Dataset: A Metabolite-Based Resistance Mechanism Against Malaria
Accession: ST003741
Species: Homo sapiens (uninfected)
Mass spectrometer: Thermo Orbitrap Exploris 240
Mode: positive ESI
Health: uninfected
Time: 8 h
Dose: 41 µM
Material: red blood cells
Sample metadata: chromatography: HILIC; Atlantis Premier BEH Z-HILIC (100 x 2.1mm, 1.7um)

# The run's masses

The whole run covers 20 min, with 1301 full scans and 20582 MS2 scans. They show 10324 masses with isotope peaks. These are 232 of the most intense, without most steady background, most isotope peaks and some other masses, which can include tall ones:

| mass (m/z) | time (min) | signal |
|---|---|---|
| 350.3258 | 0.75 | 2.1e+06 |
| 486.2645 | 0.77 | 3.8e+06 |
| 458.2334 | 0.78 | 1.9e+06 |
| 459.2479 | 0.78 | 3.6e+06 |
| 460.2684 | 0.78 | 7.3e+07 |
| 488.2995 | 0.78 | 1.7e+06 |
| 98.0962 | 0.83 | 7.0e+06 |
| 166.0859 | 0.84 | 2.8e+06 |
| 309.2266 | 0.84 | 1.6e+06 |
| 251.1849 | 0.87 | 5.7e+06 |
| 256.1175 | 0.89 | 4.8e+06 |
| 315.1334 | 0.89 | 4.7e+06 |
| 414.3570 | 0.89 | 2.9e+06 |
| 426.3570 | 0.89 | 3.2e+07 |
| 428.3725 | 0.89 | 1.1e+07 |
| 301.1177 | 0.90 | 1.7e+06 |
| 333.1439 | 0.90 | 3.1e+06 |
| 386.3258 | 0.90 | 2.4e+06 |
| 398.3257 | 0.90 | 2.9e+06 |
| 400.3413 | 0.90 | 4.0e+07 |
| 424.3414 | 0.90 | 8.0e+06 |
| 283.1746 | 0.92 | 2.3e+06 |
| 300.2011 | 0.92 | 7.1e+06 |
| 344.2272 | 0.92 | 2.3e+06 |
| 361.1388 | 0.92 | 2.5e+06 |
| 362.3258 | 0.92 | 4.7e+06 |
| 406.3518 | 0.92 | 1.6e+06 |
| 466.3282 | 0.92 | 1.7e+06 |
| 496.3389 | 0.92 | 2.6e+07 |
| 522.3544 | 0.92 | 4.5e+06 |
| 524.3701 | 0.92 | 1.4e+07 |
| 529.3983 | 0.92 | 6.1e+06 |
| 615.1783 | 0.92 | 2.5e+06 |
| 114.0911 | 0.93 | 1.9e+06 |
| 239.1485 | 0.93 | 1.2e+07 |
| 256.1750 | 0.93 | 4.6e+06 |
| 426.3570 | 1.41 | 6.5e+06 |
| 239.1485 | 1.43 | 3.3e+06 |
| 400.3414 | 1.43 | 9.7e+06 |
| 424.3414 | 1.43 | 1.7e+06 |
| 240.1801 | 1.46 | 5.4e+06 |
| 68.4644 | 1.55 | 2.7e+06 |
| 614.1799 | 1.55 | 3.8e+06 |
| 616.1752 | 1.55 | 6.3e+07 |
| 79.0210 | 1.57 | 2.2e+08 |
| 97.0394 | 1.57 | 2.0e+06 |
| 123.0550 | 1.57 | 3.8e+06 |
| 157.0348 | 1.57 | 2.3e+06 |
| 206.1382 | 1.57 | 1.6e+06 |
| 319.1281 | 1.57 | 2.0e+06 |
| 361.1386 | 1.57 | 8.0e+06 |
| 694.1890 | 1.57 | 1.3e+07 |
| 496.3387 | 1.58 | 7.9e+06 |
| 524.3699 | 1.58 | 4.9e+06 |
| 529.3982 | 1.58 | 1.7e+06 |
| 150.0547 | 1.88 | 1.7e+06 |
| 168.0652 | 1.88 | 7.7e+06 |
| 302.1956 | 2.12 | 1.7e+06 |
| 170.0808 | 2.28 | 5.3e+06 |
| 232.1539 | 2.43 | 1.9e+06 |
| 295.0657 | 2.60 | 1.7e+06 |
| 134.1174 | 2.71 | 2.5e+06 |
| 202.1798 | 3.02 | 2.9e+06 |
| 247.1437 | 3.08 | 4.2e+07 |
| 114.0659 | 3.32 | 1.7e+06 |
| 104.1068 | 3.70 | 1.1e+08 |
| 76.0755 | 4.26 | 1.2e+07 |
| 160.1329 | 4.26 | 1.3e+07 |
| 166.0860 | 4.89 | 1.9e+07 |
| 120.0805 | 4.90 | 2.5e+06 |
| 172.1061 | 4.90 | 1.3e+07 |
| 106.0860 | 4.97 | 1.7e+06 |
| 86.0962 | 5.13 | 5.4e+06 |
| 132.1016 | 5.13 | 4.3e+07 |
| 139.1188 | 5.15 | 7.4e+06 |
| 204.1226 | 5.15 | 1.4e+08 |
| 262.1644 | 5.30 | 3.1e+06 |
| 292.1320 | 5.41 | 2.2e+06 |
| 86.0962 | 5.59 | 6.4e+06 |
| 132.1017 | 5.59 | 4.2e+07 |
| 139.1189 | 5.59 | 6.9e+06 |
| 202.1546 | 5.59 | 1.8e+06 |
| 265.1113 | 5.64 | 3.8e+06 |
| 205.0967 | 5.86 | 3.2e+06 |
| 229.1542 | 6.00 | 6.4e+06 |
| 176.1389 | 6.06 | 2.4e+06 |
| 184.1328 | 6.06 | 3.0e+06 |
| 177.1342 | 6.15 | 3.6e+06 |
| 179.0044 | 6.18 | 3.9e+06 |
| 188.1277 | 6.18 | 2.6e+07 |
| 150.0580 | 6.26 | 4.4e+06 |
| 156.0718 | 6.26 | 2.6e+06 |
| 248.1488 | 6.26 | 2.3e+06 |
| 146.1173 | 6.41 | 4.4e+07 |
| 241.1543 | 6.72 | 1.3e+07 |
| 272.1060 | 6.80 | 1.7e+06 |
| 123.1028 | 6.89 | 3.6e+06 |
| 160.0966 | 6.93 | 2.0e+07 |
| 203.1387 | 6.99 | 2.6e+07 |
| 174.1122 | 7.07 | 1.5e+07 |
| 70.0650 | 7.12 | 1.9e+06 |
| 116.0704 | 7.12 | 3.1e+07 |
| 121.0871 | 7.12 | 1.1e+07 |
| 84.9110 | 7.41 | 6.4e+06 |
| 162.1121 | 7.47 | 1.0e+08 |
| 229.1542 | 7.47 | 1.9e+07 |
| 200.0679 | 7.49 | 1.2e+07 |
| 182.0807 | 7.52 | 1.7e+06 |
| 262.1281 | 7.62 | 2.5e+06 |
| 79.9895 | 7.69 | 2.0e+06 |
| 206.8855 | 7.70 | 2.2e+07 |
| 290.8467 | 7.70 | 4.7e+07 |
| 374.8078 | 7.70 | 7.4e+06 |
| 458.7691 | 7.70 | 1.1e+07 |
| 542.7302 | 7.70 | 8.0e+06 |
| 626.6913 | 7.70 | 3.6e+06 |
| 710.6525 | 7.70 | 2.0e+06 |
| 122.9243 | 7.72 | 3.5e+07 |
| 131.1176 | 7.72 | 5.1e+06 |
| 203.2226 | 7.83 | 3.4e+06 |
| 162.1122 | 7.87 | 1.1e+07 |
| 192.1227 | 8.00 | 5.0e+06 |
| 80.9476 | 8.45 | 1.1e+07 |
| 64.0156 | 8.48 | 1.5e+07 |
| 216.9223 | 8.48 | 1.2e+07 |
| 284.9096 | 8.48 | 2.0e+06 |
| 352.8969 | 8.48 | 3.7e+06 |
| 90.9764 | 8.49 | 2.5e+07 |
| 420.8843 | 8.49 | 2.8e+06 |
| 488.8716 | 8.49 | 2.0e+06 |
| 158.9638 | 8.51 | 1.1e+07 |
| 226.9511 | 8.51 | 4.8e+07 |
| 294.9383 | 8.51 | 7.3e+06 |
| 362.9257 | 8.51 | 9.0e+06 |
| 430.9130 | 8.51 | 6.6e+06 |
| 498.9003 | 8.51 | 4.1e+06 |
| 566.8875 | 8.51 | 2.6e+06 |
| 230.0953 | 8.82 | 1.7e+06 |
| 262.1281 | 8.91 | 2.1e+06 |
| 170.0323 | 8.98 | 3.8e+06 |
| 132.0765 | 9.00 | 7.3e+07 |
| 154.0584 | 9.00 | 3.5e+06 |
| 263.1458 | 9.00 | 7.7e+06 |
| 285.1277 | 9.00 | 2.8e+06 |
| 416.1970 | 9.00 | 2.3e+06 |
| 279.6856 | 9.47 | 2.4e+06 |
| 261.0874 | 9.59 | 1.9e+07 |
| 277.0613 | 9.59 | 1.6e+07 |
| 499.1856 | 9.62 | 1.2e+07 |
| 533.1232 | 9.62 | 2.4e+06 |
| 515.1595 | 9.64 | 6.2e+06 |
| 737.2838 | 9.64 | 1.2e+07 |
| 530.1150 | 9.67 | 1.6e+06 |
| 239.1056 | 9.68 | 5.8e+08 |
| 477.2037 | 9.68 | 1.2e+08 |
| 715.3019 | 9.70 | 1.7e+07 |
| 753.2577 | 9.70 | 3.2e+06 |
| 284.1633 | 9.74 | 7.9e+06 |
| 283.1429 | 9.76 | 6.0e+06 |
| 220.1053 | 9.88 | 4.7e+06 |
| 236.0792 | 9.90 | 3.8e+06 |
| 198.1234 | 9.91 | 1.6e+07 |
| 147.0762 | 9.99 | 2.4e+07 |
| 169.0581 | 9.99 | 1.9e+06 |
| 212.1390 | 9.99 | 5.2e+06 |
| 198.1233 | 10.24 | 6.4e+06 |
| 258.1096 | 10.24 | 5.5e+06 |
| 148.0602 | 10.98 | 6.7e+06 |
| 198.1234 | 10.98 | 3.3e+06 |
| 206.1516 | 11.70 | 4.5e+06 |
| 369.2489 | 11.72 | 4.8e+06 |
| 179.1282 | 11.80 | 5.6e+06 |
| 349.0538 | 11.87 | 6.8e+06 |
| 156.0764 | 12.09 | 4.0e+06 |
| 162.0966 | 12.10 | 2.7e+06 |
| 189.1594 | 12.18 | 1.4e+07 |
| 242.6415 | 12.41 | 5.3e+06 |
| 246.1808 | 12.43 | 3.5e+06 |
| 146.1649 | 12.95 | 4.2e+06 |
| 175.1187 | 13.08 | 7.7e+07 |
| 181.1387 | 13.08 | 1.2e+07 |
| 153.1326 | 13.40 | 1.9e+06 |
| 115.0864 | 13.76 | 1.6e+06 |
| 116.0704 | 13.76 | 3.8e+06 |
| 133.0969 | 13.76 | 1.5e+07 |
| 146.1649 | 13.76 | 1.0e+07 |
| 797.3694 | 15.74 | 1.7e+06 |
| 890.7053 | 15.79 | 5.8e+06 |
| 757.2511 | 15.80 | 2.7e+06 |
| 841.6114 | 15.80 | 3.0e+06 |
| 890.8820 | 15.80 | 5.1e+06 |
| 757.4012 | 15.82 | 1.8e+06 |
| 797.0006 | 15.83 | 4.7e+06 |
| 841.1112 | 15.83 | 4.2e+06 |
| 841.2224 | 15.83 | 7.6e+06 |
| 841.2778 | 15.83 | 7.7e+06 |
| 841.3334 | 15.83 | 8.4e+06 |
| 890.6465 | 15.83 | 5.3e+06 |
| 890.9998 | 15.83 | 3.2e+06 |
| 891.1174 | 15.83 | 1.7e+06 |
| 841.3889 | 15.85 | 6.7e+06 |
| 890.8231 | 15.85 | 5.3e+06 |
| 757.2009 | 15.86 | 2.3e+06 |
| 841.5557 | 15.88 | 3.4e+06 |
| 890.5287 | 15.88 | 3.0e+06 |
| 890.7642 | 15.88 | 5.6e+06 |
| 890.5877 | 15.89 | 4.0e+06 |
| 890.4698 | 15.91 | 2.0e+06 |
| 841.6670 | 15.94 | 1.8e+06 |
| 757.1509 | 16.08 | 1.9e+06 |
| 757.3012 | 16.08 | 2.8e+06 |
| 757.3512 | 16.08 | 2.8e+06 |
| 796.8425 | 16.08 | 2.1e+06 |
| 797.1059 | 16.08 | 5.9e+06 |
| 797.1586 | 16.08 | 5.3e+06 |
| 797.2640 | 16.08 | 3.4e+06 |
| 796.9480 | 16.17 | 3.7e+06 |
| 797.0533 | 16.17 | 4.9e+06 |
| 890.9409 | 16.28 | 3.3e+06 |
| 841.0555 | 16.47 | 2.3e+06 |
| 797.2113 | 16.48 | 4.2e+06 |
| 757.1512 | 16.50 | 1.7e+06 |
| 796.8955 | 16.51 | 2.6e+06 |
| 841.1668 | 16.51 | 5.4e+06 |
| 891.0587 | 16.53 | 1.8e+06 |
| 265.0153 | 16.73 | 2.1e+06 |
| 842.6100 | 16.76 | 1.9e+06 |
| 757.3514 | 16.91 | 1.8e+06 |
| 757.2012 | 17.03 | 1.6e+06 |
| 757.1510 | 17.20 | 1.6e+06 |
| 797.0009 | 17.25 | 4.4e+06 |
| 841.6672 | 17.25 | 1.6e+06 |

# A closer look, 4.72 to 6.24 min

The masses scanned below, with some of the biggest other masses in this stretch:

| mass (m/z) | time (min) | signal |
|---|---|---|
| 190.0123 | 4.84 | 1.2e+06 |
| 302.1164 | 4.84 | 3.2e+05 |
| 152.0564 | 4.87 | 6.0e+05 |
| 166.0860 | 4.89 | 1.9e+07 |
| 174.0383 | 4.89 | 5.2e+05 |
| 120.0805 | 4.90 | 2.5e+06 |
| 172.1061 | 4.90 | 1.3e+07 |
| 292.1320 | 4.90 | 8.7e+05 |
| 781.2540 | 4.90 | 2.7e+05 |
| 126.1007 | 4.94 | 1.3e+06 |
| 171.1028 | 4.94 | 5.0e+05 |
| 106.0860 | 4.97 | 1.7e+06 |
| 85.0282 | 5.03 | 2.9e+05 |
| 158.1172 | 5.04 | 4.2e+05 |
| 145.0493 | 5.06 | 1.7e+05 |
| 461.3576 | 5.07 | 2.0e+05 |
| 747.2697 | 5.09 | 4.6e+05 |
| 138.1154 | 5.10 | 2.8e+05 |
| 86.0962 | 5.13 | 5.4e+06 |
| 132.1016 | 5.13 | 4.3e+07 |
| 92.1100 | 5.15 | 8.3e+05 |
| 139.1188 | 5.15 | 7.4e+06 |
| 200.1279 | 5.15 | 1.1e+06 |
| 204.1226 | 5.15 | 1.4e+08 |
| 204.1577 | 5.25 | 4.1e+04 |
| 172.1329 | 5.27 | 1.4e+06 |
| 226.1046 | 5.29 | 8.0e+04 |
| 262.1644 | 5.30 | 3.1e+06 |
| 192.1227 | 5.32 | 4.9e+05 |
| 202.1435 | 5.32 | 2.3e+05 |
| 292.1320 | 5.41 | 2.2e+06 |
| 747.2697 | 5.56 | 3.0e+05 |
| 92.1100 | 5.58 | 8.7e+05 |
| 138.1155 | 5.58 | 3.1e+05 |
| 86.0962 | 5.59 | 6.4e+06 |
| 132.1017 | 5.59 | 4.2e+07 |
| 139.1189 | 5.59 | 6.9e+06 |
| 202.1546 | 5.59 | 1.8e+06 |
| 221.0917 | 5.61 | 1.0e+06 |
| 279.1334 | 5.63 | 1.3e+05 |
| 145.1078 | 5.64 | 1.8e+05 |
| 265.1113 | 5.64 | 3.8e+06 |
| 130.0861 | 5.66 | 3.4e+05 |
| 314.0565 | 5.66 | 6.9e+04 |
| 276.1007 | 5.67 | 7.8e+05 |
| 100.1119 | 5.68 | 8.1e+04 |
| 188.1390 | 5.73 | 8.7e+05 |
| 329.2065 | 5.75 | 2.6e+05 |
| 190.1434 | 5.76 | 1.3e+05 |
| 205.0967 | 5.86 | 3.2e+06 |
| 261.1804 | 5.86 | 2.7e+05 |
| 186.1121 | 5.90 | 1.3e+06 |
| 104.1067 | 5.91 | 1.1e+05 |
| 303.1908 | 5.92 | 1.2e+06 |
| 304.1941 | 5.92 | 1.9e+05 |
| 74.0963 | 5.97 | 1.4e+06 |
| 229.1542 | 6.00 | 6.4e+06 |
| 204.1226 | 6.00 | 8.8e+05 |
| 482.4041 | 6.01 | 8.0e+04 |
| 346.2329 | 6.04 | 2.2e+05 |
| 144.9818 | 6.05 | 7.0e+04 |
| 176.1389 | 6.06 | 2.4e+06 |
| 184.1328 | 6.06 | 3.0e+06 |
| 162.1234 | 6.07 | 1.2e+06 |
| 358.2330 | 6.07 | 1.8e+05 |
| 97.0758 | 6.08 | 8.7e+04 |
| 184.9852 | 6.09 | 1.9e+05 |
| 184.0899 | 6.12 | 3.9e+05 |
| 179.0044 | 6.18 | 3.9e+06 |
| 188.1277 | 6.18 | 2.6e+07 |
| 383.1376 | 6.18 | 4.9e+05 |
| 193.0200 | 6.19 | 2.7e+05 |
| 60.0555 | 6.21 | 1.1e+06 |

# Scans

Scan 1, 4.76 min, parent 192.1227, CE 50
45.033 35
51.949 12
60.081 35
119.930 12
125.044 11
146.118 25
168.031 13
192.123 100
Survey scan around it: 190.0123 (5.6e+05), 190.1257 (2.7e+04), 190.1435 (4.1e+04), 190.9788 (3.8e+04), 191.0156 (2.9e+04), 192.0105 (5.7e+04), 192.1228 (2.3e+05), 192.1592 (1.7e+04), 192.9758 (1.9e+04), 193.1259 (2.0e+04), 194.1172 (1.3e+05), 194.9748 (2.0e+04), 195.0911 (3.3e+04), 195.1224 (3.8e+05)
Ion formula C8H18NO4+; adduct and structure open. Estimated probability 0.99.
Assigned peaks:
  45.033: C2H5O+ loss of C6H13NO3
  60.081: C3H10N+ loss of C5H8O4
  146.118: C7H16NO2+ loss of CH2O2
  192.123: C8H18NO4+ (precursor)

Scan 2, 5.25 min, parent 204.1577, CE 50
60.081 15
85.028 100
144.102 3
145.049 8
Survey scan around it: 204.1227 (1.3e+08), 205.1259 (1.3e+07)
Small ions: 60.081 C3H10N+. No formula scored well. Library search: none. The spectrum may be mixed.

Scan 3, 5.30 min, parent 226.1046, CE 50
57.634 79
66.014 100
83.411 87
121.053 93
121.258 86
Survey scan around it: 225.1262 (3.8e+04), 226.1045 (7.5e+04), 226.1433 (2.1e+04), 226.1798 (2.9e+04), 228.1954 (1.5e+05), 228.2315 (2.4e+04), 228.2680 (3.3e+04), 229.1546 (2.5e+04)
Ion formula C9H17NNaO4+; adduct and structure open. Another ion of the same compound would help confirm this. Some main peaks are unassigned, so the spectrum may be mixed.

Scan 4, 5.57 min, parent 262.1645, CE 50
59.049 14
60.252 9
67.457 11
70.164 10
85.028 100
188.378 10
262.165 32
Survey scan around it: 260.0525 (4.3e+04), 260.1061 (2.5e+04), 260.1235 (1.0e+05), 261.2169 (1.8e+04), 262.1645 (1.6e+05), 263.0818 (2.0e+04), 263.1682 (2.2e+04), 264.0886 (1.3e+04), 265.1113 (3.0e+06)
Ion formula C12H24NO5+; adduct and structure open. Estimated probability 0.99. Class: Fatty Acyls.
Assigned peaks:
  59.049: C3H7O+
  85.028: C4H5O2+ loss of C8H19NO3
  262.165: C12H24NO5+ (precursor)

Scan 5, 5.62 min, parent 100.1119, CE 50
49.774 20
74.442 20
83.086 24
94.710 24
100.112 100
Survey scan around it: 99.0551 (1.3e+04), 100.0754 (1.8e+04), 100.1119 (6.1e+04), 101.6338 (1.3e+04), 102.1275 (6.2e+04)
Ion formula C6H14N+; adduct and structure open. This scan alone may not settle the call.

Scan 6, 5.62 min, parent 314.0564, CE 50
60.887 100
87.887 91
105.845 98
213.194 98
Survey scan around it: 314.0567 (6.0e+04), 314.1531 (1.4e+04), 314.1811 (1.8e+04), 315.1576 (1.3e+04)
Reads as inorganic or metal-containing ion. Estimated probability 0.65.

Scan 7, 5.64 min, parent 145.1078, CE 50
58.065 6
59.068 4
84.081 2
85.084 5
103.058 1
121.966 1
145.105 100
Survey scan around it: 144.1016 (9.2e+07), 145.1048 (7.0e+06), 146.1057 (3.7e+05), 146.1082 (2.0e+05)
Small ions: 84.081 C5H10N+, 58.065 C3H8N+. Commonly read as 84.081 (lysine or pipecolate immonium), though other structures fit. No formula scored well. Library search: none.

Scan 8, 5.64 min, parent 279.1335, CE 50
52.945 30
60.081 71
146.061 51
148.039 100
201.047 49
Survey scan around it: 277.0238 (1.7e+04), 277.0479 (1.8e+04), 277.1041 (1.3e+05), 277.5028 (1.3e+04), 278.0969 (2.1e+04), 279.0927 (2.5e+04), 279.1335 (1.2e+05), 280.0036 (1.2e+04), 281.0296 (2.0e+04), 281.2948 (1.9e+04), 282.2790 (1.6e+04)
Best ion formula, uncertain: C14H19N2O4+. Estimated probability 0.58.
Assigned peaks:
  60.081: C3H10N+
  146.061: C9H8NO+ loss of C5H11NO3
  148.039: C8H6NO2+ loss of C6H13NO2

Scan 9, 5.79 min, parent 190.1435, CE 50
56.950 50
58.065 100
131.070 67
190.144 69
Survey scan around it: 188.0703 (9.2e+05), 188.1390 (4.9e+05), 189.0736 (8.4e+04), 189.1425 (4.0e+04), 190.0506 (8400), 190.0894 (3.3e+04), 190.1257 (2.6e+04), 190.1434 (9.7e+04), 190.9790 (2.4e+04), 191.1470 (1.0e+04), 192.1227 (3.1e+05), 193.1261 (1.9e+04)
Ion C9H20NO3+, likely [M+H]+ of C9H19NO3; structure open. Estimated probability 0.72.
Assigned peaks:
  58.065: C3H8N+ loss of C6H12O3
  131.070: C6H11O3+ loss of C3H9N
  190.144: C9H20NO3+ (precursor)

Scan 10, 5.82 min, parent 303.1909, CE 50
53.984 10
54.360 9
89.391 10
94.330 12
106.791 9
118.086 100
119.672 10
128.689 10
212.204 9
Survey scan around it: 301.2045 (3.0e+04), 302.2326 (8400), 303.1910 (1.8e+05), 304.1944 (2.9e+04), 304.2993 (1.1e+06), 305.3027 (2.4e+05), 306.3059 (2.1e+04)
Best ion formula, uncertain: C14H27N2O5+. Estimated probability 0.83.
Assigned peaks:
  118.086: C5H12NO2+ loss of C9H15NO3

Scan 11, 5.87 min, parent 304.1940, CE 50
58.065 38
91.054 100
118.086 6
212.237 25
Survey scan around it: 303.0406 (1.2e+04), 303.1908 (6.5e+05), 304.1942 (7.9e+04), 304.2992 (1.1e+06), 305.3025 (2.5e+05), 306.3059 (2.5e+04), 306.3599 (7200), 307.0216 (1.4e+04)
Ion formula C14H27N2O5+; adduct and structure open. What was isolated is the M+1 isotope of that ion. Estimated probability 0.96. The spectrum may be mixed.

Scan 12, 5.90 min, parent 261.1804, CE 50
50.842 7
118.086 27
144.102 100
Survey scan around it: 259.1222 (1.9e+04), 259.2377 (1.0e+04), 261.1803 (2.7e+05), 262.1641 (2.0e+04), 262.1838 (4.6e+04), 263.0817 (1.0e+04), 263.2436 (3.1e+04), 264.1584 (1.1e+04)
Ion formula C12H25N2O4+; adduct and structure open. Estimated probability 0.99.
Assigned peaks:
  118.086: C5H12NO2+ loss of C7H13NO2
  144.102: C7H14NO2+ loss of C5H11NO2

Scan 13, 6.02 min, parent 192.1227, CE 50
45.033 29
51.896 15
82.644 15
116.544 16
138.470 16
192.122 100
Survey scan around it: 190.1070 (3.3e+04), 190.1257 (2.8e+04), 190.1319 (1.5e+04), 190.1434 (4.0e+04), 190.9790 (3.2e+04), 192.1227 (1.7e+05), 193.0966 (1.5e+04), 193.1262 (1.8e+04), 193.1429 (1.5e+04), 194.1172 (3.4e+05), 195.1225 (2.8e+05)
Ion formula C8H18NO4+; adduct and structure open. This scan alone may not settle the call.

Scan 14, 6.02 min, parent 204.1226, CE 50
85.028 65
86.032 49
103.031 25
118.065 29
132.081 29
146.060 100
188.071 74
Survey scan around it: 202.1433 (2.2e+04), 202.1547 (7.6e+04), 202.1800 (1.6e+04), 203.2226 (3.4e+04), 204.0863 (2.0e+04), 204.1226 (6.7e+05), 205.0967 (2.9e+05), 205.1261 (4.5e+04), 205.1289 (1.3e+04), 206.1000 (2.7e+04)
Ion formula C9H18NO4+; adduct and structure open. Some main peaks are unassigned, so the spectrum may be mixed.

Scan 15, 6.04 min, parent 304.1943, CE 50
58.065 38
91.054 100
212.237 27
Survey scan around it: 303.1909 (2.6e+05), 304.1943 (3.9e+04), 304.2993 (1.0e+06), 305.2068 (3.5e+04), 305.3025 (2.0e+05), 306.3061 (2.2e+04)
Best ion formula, uncertain: C14H27N2O5+. What was isolated is the M+1 isotope of that ion. Estimated probability 0.77. The spectrum may be mixed.

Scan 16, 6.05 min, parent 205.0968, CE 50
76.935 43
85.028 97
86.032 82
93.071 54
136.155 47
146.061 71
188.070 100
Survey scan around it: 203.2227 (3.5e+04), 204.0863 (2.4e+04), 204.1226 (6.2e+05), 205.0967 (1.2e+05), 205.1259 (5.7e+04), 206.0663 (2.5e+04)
Likely Tryptophan, NC(Cc1c[nH]c2ccccc12)C(=O)O (C11H12N2O2, [M+H]+). Estimated probability 0.83.
Assigned peaks:
  85.028: C4H5O2+ loss of C7H8N2
  93.071: C7H9+ loss of C4H4N2O2
  146.061: C9H8NO+ loss of C2H5NO
  188.070: C11H10NO2+ loss of NH3
Possible structures for C11H12N2O2 [M+H]+ (probability):
  Tryptophan, NC(Cc1c[nH]c2ccccc12)C(=O)O: 0.83
  other: 0.17

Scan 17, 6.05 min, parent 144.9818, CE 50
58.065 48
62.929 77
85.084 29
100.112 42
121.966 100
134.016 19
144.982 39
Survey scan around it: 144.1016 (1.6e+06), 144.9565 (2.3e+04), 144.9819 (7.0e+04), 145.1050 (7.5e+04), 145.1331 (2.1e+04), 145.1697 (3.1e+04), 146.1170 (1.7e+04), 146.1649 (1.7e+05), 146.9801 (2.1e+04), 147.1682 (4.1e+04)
Reads as inorganic or metal-containing ion. This scan alone may not settle the call. Estimated probability 0.78. The spectrum may be mixed.

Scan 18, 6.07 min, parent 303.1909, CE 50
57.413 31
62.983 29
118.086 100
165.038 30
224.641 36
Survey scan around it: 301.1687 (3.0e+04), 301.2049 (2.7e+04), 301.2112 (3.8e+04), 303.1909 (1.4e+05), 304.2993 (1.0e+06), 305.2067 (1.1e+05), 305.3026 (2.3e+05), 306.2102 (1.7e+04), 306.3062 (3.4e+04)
Best ion formula, uncertain: C14H27N2O5+. Some main peaks are unassigned, so the spectrum may be mixed.

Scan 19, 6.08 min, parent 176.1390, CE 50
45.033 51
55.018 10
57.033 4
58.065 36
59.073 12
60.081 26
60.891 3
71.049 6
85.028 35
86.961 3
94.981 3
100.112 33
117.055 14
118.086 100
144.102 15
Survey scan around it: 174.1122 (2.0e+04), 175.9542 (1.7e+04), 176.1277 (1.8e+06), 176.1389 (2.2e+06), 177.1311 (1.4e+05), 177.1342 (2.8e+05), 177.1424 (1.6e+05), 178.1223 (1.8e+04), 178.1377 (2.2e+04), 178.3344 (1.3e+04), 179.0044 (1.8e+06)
Best ion formula, uncertain: C7H18N3O2+. Estimated probability 0.83.
Assigned peaks:
  45.033: C2H5O+ loss of C5H13N3O
  55.018: C3H3O+
  57.033: C3H5O+ loss of C4H13N3O
  58.065: C3H8N+ loss of C4H10N2O2
  60.081: C3H10N+ loss of C4H8N2O2
  71.049: C4H7O+ loss of C3H11N3O
  85.028: C4H5O2+
  100.112: C6H14N+ loss of CH4N2O2
  118.086: C5H12NO2+ loss of C2H6N2

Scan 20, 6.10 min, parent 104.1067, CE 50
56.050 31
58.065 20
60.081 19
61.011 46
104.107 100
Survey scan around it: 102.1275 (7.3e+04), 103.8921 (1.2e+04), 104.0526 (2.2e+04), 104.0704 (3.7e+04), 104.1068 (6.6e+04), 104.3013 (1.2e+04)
Ion formula C5H14NO+; adduct and structure open. Estimated probability 0.98. Class: Organonitrogen compounds. The spectrum may be mixed.
Assigned peaks:
  56.050: C3H6N+
  58.065: C3H8N+ loss of C2H6O
  60.081: C3H10N+ loss of C2H4O
  104.107: C5H14NO+ (precursor)

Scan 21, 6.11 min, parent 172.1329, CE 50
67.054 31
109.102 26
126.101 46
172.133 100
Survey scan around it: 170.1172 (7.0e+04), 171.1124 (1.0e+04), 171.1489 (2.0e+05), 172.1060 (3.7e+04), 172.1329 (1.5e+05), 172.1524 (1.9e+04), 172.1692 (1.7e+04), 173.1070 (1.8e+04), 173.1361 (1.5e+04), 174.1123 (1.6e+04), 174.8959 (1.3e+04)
Ion formula C9H18NO2+; adduct and structure open. Estimated probability 1.00. Class: Carboxylic acids and derivatives.
Assigned peaks:
  67.054: C5H7+ loss of C4H11NO2
  109.102: C8H13+ loss of CH5NO2
  172.133: C9H18NO2+ (precursor)

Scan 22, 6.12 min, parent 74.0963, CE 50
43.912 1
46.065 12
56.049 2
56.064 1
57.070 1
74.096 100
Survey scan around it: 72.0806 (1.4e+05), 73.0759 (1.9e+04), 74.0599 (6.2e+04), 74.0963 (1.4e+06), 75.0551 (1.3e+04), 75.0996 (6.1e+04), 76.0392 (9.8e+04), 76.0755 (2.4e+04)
Ion formula C4H12N+; adduct and structure open. Estimated probability 1.00. Class: Organonitrogen compounds. May be an in-source fragment.
Assigned peaks:
  46.065: C2H8N+ loss of C2H4
  57.070: C4H9+ loss of NH3
  74.096: C4H12N+ (precursor)

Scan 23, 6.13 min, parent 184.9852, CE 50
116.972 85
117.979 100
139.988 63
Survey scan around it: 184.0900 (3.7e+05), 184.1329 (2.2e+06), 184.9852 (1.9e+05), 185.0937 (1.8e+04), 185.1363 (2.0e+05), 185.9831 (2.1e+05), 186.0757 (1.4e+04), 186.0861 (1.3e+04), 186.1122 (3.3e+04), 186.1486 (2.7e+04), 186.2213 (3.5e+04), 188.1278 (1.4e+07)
Reads as inorganic or metal-containing ion. This scan alone may not settle the call. Estimated probability 0.78. The spectrum may be mixed.

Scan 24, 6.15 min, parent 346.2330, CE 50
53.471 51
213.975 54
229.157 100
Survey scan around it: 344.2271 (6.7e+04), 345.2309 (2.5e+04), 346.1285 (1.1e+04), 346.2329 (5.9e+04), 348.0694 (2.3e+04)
Ion formula C16H32N3O5+; adduct and structure open. This scan alone may not settle the call. Some main peaks are unassigned, so the spectrum may be mixed.

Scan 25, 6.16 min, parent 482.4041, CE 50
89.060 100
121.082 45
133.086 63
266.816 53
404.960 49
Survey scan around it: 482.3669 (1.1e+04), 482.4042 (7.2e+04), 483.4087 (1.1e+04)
Ion C25H56NO7+, likely [M+NH4]+ of C25H52O7; structure open. This scan alone may not settle the call. Estimated probability 0.83.
Possible structures for C25H52O7 [M+NH4]+ (probability):
  CCCCCCCCCCCCCOCCOCCOCCOCCOCCOCCO: 0.23
  CC(C)CCCCCCCCCCOCCOCCOCCOCCOCCOCCO: 0.04
  other: 0.73

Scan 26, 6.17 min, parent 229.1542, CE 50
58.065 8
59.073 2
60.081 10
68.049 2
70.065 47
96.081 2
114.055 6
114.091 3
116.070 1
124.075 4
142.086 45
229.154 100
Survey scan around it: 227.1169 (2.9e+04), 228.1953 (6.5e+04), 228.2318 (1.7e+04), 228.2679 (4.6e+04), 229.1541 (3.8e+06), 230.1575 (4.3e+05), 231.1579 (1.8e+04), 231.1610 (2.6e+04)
Tentatively Tmap, CC(C(=O)N1CCCC1C(=O)[O-])[N+](C)(C)C (C11H21N2O3, [M]+). Estimated probability 0.70. Class: Carboxylic acids and derivatives.
Assigned peaks:
  58.065: C3H8N+ loss of C8H13NO3
  60.081: C3H10N+ loss of C8H11NO3
  70.065: C4H8N+ loss of C7H13NO3
  114.055: C5H8NO2+ loss of C6H13NO
  114.091: C6H12NO+ loss of C5H9NO2
  124.075: C7H10NO+ loss of C4H11NO2
  142.086: C7H12NO2+ loss of C4H9NO
  229.154: C11H21N2O3+ (precursor)
Possible structures for C11H20N2O3 [M]+ (probability):
  Tmap, CC(C(=O)N1CCCC1C(=O)[O-])[N+](C)(C)C: 0.70
  other: 0.30

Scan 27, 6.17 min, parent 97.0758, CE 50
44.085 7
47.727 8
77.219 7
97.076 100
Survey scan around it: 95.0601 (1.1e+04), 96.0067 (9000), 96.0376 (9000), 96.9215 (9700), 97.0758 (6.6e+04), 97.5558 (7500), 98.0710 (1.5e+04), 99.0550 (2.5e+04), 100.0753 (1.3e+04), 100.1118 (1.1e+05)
Best ion formula, uncertain: C5H9N2+. This scan alone may not settle the call.

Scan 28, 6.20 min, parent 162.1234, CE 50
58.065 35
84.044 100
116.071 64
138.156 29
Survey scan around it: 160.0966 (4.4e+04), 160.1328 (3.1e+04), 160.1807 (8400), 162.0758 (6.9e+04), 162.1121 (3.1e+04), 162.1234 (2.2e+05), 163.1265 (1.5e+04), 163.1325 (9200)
Best ion formula, uncertain: C6H16N3O2+. Estimated probability 0.77.
Assigned peaks:
  58.065: C3H8N+ loss of C3H8N2O2
  84.044: C4H6NO+
  116.071: C5H10NO2+ loss of CH6N2
Possible structures for C6H15N3O2 [M+H]+ (probability):
  2-amino-3-(3-aminopropylamino)propanoic acid, NCCCNCC(N)C(=O)O: 0.04
  NCCCNC(=O)OCCN (in silico): 0.03
  2-amino-4-(2-aminoethylamino)butanoic acid, NCCNCCC(N)C(=O)O: 0.03
  other: 0.90

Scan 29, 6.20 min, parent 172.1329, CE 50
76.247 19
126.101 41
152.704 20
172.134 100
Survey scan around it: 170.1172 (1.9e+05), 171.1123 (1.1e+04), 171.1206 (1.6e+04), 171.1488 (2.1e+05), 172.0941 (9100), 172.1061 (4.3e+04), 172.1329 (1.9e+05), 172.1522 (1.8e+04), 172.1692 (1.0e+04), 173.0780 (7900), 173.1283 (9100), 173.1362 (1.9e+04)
Ion formula C9H18NO2+; adduct and structure open. This scan alone may not settle the call.

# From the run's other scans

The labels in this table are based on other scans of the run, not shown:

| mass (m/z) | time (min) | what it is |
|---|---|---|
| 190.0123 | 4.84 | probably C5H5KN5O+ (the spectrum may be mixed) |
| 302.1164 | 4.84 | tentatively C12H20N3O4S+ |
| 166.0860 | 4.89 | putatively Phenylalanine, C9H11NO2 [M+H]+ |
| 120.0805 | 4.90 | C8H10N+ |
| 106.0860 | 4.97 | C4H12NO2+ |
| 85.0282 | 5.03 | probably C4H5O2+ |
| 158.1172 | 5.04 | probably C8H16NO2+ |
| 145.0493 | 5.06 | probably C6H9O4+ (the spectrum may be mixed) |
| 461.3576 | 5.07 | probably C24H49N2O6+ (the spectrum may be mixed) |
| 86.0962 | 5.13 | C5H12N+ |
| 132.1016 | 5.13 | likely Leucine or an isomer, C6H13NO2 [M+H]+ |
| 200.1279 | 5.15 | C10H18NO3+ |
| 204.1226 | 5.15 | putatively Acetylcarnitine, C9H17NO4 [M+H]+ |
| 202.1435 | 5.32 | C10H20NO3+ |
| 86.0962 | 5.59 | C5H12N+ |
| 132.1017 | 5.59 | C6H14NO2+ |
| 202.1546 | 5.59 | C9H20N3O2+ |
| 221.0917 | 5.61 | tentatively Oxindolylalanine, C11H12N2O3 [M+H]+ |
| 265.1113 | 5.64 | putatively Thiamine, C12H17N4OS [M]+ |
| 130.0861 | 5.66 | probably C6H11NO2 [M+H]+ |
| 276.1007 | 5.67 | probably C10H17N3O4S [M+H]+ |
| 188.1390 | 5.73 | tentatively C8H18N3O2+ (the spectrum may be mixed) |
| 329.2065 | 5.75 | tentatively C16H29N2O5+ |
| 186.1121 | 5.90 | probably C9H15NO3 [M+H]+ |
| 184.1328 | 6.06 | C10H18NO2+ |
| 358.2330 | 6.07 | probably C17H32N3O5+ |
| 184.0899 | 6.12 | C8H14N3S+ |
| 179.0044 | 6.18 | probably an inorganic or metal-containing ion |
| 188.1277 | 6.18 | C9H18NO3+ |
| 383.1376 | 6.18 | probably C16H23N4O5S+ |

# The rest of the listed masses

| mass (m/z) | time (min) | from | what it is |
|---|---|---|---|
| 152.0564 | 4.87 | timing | probably [M+H]+ of the molecule that gives 190.0123 (C5H5N5O) |
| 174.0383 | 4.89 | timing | probably [M+Na]+ of the molecule that gives 190.0123 (C5H5N5O) |
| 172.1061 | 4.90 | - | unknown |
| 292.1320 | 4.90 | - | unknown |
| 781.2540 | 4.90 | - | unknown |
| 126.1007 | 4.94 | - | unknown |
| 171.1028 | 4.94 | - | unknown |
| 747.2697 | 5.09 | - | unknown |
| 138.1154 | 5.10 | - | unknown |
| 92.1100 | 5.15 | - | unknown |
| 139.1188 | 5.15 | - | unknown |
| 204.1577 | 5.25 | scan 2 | unknown |
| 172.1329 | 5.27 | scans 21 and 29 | C9H18NO2+ |
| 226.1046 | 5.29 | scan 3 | probably C9H17NNaO4+ (the spectrum may be mixed) |
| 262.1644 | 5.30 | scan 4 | C12H24NO5+ |
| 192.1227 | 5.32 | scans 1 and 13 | C8H18NO4+ |
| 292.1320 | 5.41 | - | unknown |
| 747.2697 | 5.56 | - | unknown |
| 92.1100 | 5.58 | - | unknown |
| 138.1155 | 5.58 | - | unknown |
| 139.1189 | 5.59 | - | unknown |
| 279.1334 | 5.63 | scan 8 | tentatively C14H19N2O4+ |
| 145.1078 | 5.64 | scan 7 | unknown |
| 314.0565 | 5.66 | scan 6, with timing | probably [M+K]+ of the molecule that gives 276.1007 (C10H17N3O4S) |
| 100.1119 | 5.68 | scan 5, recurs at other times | probably C6H14N+ (perhaps background, or a peak's tail) |
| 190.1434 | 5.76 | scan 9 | probably C9H19NO3 [M+H]+ |
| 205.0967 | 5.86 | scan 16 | likely Tryptophan, C11H12N2O2 [M+H]+ |
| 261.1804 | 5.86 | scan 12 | C12H25N2O4+ |
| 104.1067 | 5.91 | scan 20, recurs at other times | C5H14NO+ (the spectrum may be mixed) (perhaps background, or a peak's tail) |
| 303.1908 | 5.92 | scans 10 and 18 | tentatively C14H27N2O5+ |
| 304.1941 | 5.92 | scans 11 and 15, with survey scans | probably an isotope peak of 303.1908 |
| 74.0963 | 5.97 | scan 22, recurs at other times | C4H12N+ (perhaps background, or a peak's tail) |
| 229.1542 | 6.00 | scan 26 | tentatively Tmap, C11H21N2O3 [M]+ |
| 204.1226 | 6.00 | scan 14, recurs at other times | probably C9H18NO4+ (the spectrum may be mixed) (perhaps background, or a peak's tail) |
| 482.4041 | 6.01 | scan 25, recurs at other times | probably C25H52O7 [M+NH4]+ (perhaps background, or a peak's tail) |
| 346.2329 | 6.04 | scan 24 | probably C16H32N3O5+ (the spectrum may be mixed) |
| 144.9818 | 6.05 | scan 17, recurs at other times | probably an inorganic or metal-containing ion (perhaps background, or a peak's tail) |
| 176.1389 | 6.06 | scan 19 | tentatively C7H18N3O2+ |
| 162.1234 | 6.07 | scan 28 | tentatively C6H16N3O2+ |
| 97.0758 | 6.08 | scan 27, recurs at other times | tentatively C5H9N2+ (perhaps background, or a peak's tail) |
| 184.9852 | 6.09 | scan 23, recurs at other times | probably an inorganic or metal-containing ion (perhaps background, or a peak's tail) |
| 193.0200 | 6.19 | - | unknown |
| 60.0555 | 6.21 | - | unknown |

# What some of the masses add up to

- At 4.84 min, 3 masses probably come from one molecule, C5H5N5O: 190.0123 [M+K]+, 152.0564 [M+H]+ and 174.0383 [M+Na]+.
- At 5.67 min, 2 masses probably come from one molecule, C10H17N3O4S: 276.1007 [M+H]+ and 314.0565 [M+K]+.